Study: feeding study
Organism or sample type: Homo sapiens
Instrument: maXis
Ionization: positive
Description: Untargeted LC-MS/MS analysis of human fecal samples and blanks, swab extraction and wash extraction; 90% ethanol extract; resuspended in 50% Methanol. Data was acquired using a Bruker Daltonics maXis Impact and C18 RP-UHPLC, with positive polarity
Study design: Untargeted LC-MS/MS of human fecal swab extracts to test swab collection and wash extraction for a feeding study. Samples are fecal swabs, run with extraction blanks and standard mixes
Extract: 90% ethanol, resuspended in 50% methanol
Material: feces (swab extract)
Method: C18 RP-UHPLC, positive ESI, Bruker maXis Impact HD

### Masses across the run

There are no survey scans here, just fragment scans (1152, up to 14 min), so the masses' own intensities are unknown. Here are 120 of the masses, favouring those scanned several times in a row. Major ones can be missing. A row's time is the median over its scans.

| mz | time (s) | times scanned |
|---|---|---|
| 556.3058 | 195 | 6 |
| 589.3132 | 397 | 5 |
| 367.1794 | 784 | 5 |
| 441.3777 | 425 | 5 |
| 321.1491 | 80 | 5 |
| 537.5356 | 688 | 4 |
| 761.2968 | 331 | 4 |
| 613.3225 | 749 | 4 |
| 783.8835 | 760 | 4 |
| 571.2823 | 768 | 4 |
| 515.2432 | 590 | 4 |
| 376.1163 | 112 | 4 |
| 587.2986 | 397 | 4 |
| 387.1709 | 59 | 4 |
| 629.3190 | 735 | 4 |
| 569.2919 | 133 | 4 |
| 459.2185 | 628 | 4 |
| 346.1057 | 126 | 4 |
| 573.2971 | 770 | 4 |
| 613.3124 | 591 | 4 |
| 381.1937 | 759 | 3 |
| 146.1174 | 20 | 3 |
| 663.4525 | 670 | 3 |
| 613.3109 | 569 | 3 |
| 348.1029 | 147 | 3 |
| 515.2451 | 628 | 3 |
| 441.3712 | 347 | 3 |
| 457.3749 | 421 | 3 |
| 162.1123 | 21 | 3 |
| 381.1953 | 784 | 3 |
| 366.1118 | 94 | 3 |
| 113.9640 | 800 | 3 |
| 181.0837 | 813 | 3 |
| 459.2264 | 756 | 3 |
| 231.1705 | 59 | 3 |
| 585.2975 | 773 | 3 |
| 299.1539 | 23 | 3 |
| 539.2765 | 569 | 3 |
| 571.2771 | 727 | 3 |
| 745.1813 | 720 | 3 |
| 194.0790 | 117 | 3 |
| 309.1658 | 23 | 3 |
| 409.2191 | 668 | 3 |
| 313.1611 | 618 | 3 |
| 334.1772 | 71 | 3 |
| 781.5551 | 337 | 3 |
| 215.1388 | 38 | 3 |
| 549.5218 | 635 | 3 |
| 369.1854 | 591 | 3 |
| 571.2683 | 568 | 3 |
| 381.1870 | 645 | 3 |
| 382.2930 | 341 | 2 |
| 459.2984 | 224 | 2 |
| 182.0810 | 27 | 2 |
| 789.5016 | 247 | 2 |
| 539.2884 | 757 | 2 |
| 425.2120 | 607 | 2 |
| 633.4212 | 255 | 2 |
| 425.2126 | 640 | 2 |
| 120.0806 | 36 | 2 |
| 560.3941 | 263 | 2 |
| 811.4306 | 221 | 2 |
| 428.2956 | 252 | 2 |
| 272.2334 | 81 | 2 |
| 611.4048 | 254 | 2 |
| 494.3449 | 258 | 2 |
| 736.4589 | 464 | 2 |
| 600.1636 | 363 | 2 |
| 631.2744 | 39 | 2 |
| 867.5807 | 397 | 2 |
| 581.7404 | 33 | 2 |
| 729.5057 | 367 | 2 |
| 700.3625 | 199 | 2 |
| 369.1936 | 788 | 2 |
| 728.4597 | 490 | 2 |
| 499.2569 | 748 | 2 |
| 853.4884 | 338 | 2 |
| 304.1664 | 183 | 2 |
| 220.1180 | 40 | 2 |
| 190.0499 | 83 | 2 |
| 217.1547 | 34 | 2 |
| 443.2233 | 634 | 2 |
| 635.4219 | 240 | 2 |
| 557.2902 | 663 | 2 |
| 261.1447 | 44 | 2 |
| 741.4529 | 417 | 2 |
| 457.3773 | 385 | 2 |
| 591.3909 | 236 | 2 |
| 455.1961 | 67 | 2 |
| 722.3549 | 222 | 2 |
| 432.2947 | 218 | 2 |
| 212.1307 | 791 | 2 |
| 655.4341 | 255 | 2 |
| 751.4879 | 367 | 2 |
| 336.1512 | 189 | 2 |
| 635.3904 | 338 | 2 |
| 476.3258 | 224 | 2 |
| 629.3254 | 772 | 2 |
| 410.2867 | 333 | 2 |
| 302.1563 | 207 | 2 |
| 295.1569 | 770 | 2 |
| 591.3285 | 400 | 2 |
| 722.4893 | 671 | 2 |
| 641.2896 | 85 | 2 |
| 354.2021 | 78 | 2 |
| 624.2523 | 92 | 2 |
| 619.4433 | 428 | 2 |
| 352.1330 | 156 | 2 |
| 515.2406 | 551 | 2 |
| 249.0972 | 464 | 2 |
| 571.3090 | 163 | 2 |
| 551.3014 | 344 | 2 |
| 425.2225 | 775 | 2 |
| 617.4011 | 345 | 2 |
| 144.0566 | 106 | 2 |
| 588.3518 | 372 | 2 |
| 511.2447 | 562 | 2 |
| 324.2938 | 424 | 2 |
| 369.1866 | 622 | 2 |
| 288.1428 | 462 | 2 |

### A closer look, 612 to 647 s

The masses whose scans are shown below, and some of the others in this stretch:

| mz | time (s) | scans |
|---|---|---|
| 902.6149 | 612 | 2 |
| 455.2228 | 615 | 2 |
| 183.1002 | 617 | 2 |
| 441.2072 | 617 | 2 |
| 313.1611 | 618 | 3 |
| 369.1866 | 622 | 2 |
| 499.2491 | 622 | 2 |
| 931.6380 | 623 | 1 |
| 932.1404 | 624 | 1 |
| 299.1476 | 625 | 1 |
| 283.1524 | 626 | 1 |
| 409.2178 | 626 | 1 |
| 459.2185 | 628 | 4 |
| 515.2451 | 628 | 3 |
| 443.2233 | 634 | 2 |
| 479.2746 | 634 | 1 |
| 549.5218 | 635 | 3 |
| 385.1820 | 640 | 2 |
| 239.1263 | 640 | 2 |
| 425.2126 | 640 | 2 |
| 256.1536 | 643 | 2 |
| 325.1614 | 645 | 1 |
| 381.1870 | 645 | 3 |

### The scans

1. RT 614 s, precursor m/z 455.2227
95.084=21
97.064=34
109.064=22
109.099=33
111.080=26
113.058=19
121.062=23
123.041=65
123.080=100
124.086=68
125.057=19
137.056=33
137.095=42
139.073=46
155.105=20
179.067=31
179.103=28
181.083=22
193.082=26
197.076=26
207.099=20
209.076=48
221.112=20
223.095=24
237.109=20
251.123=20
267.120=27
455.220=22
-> C21H36NaO9+; most likely C21H36O9 as [M+Na]+. No structure assigned. This scan alone may not settle the call.
Peak formulas, by exact mass: 455.220 precursor; 251.123 C12H20NaO4+; 221.112 C11H18NaO3+; 209.076 C9H14NaO4+; 197.076 C8H14NaO4+; 193.082 C9H14NaO3+; 181.083 C8H14NaO3+; 179.103 C9H16NaO2+; 179.067 C8H12NaO3+; 139.073 C6H12NaO2+; 137.056 C6H10NaO2+; 125.057 C5H10NaO2+; 123.041 C5H8NaO2+; 121.062 C6H10NaO+; 111.080 C7H11O+; 97.064 C6H9O+

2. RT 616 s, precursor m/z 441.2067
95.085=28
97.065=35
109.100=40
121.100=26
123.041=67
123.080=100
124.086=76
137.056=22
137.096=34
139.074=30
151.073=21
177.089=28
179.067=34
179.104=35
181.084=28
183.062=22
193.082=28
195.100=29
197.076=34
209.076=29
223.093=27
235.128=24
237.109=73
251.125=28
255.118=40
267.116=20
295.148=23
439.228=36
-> Losses from the precursor: C6H10O4 to 295.148. Formula: undetermined. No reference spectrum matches.

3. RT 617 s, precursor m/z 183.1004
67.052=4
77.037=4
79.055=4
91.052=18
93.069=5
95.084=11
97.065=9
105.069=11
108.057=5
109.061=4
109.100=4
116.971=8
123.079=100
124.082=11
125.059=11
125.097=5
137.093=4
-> Ion formula C10H15O3+; adduct and structure open.
Peak formulas, by exact mass: 125.097 C8H13O+; 125.059 C7H9O2+; 123.079 C8H11O+; 105.069 C8H9+; 97.065 C6H9O+; 95.084 C7H11+; 93.069 C7H9+; 91.052 C7H7+; 79.055 C6H7+; 67.052 C5H7+

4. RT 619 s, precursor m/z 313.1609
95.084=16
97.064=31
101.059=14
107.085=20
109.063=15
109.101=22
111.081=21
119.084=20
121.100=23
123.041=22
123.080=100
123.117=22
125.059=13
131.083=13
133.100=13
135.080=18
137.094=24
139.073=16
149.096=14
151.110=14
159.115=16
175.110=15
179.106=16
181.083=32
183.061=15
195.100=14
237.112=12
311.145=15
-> Losses from the precursor: C6H10O5 to 151.110. Ranked ion formulas (unconfirmed): C14H26NaO6+ 0.08. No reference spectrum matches.

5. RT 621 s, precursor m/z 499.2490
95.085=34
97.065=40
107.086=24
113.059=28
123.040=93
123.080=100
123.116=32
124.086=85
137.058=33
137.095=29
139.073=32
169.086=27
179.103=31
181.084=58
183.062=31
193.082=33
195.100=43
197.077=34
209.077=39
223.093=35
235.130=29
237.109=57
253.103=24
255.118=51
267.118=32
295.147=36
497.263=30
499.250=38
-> Tentative composition C23H40NaO10+.
Peak formulas, by exact mass: 499.250 precursor; 223.093 C10H16NaO4+; 209.077 C9H14NaO4+; 197.077 C8H14NaO4+; 193.082 C9H14NaO3+; 183.062 C7H12NaO4+; 179.103 C9H16NaO2+; 169.086 C9H13O3+; 139.073 C6H12NaO2+; 123.116 C9H15+; 123.080 C8H11O+; 123.040 C5H8NaO2+; 107.086 C8H11+; 97.065 C6H9O+

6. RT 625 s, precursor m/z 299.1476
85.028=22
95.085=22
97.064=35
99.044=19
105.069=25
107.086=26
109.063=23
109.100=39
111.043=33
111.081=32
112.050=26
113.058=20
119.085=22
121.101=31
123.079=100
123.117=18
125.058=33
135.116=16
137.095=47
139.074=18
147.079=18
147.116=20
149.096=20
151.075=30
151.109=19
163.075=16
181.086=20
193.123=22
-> Tentative composition C15H23O6+.
Peak formulas, by exact mass: 193.123 C12H17O2+; 181.086 C10H13O3+; 163.075 C10H11O2+; 151.075 C9H11O2+; 149.096 C10H13O+; 147.116 C11H15+; 147.079 C10H11O+; 139.074 C8H11O2+; 137.095 C9H13O+; 135.116 C10H15+; 125.058 C7H9O2+; 123.117 C9H15+; 123.079 C8H11O+; 121.101 C9H13+; 119.085 C9H11+; 113.058 C6H9O2+; 111.081 C7H11O+; 111.043 C6H7O2+; 109.100 C8H13+; 109.063 C7H9O+; 107.086 C8H11+; 105.069 C8H9+; 99.044 C5H7O2+; 97.064 C6H9O+; 95.085 C7H11+; 85.028 C4H5O2+

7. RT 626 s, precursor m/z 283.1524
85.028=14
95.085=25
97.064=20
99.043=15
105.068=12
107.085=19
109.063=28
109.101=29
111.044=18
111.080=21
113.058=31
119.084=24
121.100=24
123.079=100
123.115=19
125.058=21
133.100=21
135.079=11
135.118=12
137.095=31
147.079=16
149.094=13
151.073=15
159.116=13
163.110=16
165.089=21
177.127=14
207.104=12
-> Likely artemisinin, CC1CCC2C(C)C(=O)OC3OC4(C)CCC1C32OO4 (C15H22O5, [M+H]+).
Peak formulas, by exact mass: 177.127 C12H17O+; 165.089 C10H13O2+; 163.110 C11H15O+; 159.116 C12H15+; 149.094 C10H13O+; 147.079 C10H11O+; 137.095 C9H13O+; 135.118 C10H15+; 135.079 C9H11O+; 133.100 C10H13+; 125.058 C7H9O2+; 123.115 C9H15+; 123.079 C8H11O+; 121.100 C9H13+; 119.084 C9H11+; 113.058 C6H9O2+; 111.080 C7H11O+; 111.044 C6H7O2+; 109.101 C8H13+; 109.063 C7H9O+; 107.085 C8H11+; 105.068 C8H9+; 99.043 C5H7O2+; 97.064 C6H9O+; 95.085 C7H11+; 85.028 C4H5O2+
Possible structures for C15H22O5 [M+H]+ (probability): artemisinin, CC1CCC2C(C)C(=O)OC3OC4(C)CCC1C32OO4: 0.72; CC1CCC2CC(=O)OC3(C)OC4(C)CCC1C23OO4: 0.05; CC1CCC23OOC(C)(O2)C2OC3(C1)C(C)C(=O)C2C: 0.04; CC1COC2OC3(C)CCC4C(C)C(=O)CC1C24OO3: 0.03; other: 0.16

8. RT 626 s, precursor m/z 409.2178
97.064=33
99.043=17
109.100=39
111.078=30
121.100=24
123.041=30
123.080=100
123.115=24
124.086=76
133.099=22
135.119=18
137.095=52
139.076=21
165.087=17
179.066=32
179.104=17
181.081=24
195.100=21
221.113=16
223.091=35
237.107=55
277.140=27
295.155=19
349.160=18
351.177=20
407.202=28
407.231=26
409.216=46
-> Ranked ion formulas (unconfirmed): C20H34NaO7+ 0.11. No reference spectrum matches.

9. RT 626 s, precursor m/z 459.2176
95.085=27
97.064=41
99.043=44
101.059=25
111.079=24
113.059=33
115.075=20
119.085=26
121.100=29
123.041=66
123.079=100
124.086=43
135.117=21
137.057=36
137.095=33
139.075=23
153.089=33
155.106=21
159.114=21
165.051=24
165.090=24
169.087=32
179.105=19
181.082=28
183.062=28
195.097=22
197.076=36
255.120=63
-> Tentative composition C20H36NaO10+. Another ion of the same compound would help confirm this.
Peak formulas, by exact mass: 195.097 C9H16NaO3+; 183.062 C7H12NaO4+; 181.082 C8H14NaO3+; 169.087 C9H13O3+; 165.051 C7H10NaO3+; 155.106 C9H15O2+; 139.075 C8H11O2+; 137.057 C6H10NaO2+; 135.117 C10H15+; 123.041 C5H8NaO2+; 119.085 C9H11+; 115.075 C6H11O2+; 101.059 C5H9O2+

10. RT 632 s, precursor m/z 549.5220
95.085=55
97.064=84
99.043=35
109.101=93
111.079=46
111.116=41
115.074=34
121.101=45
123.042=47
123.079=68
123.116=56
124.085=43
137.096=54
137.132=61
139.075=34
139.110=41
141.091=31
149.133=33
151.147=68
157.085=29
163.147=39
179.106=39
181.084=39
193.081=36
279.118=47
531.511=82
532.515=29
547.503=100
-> The ion is best explained as C36H69O3+.
Peak formulas, by exact mass: 531.511 C36H67O2+; 179.106 C11H15O2+; 163.147 C12H19+; 157.085 C8H13O3+; 151.147 C11H19+; 149.133 C11H17+; 141.091 C8H13O2+; 139.110 C9H15O+; 139.075 C8H11O2+; 137.132 C10H17+; 137.096 C9H13O+; 123.116 C9H15+; 123.079 C8H11O+; 123.042 C7H7O2+; 121.101 C9H13+; 115.074 C6H11O2+; 111.116 C8H15+; 111.079 C7H11O+; 109.101 C8H13+; 99.043 C5H7O2+; 97.064 C6H9O+; 95.085 C7H11+

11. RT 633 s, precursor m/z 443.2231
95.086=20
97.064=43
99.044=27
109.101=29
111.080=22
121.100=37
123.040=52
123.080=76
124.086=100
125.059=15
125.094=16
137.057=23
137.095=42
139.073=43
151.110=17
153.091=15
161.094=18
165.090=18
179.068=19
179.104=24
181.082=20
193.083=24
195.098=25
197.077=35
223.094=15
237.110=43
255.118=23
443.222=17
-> Tentative composition C20H36NaO9+. This scan alone may not settle the call.
Peak formulas, by exact mass: 255.118 C11H20NaO5+; 197.077 C8H14NaO4+; 195.098 C9H16NaO3+; 193.083 C9H14NaO3+; 181.082 C8H14NaO3+; 153.091 C9H13O2+; 139.073 C6H12NaO2+; 137.057 C6H10NaO2+; 125.059 C7H9O2+; 123.080 C8H11O+; 123.040 C5H8NaO2+; 111.080 C7H11O+; 109.101 C8H13+; 99.044 C5H7O2+; 95.086 C7H11+

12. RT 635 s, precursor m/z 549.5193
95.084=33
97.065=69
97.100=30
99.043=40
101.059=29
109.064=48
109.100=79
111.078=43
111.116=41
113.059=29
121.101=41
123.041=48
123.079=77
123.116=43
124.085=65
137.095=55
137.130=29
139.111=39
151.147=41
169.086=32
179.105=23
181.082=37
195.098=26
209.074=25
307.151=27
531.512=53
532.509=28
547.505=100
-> Losses from the precursor: H2O to 531.512. Ranked ion formulas (unconfirmed): C36H69O3+ 0.64. Assuming C36H69O3+: fragments: 531.512 C36H67O2+, 179.105 C11H15O2+, 169.086 C9H13O3+, 151.147 C11H19+, 139.111 C9H15O+, 137.095 C9H13O+, 123.116 C9H15+, 123.079 C8H11O+, 121.101 C9H13+, 113.059 C6H9O2+, 111.116 C8H15+, 109.100 C8H13+, 109.064 C7H9O+, 101.059 C5H9O2+, 99.043 C5H7O2+, 97.100 C7H13+, 97.065 C6H9O+, 95.084 C7H11+. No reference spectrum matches.

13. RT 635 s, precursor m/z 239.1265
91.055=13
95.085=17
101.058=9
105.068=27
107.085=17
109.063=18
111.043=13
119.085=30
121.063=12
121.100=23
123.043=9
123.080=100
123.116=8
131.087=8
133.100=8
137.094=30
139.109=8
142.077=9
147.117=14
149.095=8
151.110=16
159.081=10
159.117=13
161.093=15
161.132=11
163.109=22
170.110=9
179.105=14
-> Ion formula C13H19O4+; adduct and structure open.
Peak formulas, by exact mass: 179.105 C11H15O2+; 161.132 C12H17+; 159.117 C12H15+; 159.081 C11H11O+; 151.110 C10H15O+; 149.095 C10H13O+; 147.117 C11H15+; 133.100 C10H13+; 131.087 C10H11+; 123.116 C9H15+; 123.080 C8H11O+; 123.043 C7H7O2+; 121.100 C9H13+; 121.063 C8H9O+; 119.085 C9H11+; 111.043 C6H7O2+; 109.063 C7H9O+; 107.085 C8H11+; 105.068 C8H9+; 101.058 C5H9O2+; 95.085 C7H11+; 91.055 C7H7+
Possible structures for C13H18O4 [M+H]+ (probability): CC12C=CC3(OO1)C(C)(C)CCC(=O)C3(C)O2: 0.12; other: 0.88

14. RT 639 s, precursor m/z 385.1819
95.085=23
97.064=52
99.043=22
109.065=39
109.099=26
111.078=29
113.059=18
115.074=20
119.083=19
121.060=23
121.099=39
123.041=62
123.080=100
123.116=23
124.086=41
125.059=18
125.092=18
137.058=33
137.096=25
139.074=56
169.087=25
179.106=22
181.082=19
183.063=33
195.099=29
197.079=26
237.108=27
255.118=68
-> Ranked ion formulas (unconfirmed): C17H30NaO8+ 0.14. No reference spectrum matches.

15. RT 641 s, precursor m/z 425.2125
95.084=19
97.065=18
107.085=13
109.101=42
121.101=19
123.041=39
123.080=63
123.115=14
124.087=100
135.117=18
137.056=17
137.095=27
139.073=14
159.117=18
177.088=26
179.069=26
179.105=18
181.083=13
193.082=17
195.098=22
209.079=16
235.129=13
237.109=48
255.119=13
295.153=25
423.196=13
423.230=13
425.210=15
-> Tentative composition C20H34NaO8+. This scan alone may not settle the call.
Peak formulas, by exact mass: 425.210 precursor; 235.129 C12H20NaO3+; 195.098 C9H16NaO3+; 193.082 C9H14NaO3+; 177.088 C9H14NaO2+; 159.117 C12H15+; 139.073 C6H12NaO2+; 137.056 C6H10NaO2+; 135.117 C10H15+; 123.041 C5H8NaO2+; 121.101 C9H13+; 109.101 C8H13+; 107.085 C8H11+; 97.065 C6H9O+

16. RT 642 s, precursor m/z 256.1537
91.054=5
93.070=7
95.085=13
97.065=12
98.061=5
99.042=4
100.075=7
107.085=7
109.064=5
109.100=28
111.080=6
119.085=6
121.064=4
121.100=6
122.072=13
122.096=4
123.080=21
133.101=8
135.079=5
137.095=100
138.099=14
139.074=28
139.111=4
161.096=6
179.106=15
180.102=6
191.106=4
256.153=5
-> Ion formula C13H22NO4+; adduct and structure open.
Peak formulas, by exact mass: 256.153 precursor; 191.106 C12H15O2+; 180.102 C10H14NO2+; 179.106 C11H15O2+; 161.096 C11H13O+; 139.111 C9H15O+; 139.074 C8H11O2+; 137.095 C9H13O+; 135.079 C9H11O+; 133.101 C10H13+; 123.080 C8H11O+; 122.096 C8H12N+; 121.100 C9H13+; 121.064 C8H9O+; 119.085 C9H11+; 111.080 C7H11O+; 109.100 C8H13+; 109.064 C7H9O+; 107.085 C8H11+; 100.075 C5H10NO+; 99.042 C5H7O2+; 98.061 C5H8NO+; 97.065 C6H9O+; 95.085 C7H11+; 93.070 C7H9+; 91.054 C7H7+

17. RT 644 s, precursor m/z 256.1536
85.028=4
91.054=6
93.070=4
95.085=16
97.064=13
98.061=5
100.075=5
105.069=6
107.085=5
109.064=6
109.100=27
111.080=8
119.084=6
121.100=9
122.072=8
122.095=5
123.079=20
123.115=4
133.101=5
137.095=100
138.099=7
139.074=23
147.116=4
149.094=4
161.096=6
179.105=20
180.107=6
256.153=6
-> Ion formula C13H22NO4+; adduct and structure open.
Peak formulas, by exact mass: 256.153 precursor; 179.105 C11H15O2+; 161.096 C11H13O+; 149.094 C10H13O+; 139.074 C8H11O2+; 137.095 C9H13O+; 133.101 C10H13+; 123.115 C9H15+; 123.079 C8H11O+; 122.095 C8H12N+; 121.100 C9H13+; 119.084 C9H11+; 111.080 C7H11O+; 109.100 C8H13+; 109.064 C7H9O+; 107.085 C8H11+; 105.069 C8H9+; 100.075 C5H10NO+; 98.061 C5H8NO+; 97.064 C6H9O+; 95.085 C7H11+; 93.070 C7H9+; 91.054 C7H7+

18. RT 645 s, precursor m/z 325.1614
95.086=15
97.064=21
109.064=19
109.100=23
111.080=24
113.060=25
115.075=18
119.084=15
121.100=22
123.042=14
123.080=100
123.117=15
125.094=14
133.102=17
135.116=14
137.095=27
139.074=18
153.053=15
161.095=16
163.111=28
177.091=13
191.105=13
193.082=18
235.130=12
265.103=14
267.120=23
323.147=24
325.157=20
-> Tentative composition C15H26NaO6+. The call may need more than this one scan.
Peak formulas, by exact mass: 265.103 C12H18NaO5+; 193.082 C9H14NaO3+; 177.091 C11H13O2+; 163.111 C11H15O+; 133.102 C10H13+; 123.117 C9H15+; 123.080 C8H11O+; 123.042 C5H8NaO2+; 115.075 C6H11O2+; 113.060 C6H9O2+; 109.064 C7H9O+; 97.064 C6H9O+; 95.086 C7H11+

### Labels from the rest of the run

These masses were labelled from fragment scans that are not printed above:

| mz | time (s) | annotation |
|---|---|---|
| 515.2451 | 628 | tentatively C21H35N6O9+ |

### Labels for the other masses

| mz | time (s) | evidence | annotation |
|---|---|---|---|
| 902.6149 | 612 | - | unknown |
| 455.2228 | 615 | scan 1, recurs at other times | probably C21H36O9 [M+Na]+ (perhaps background, or a peak's tail) |
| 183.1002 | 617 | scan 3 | C10H15O3+ |
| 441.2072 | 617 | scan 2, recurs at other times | unknown (perhaps background, or a peak's tail) |
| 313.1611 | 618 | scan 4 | unknown |
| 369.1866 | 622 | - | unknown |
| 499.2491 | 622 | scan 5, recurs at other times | tentatively C23H40NaO10+ (perhaps background, or a peak's tail) |
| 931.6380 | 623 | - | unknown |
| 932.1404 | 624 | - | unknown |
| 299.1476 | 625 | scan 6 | tentatively C15H23O6+ |
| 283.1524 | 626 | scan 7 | likely artemisinin, C15H22O5 [M+H]+ |
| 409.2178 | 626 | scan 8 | unknown |
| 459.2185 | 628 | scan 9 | tentatively C20H36NaO10+ |
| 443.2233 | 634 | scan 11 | tentatively C20H36NaO9+ |
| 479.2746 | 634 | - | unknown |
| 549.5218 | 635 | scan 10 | C36H69O3+ |
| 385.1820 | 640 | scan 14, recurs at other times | unknown (perhaps background, or a peak's tail) |
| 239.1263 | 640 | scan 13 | C13H19O4+ |
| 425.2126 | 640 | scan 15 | tentatively C20H34NaO8+ |
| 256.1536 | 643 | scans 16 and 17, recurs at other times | C13H22NO4+ (perhaps background, or a peak's tail) |
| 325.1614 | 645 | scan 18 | tentatively C15H26NaO6+ |
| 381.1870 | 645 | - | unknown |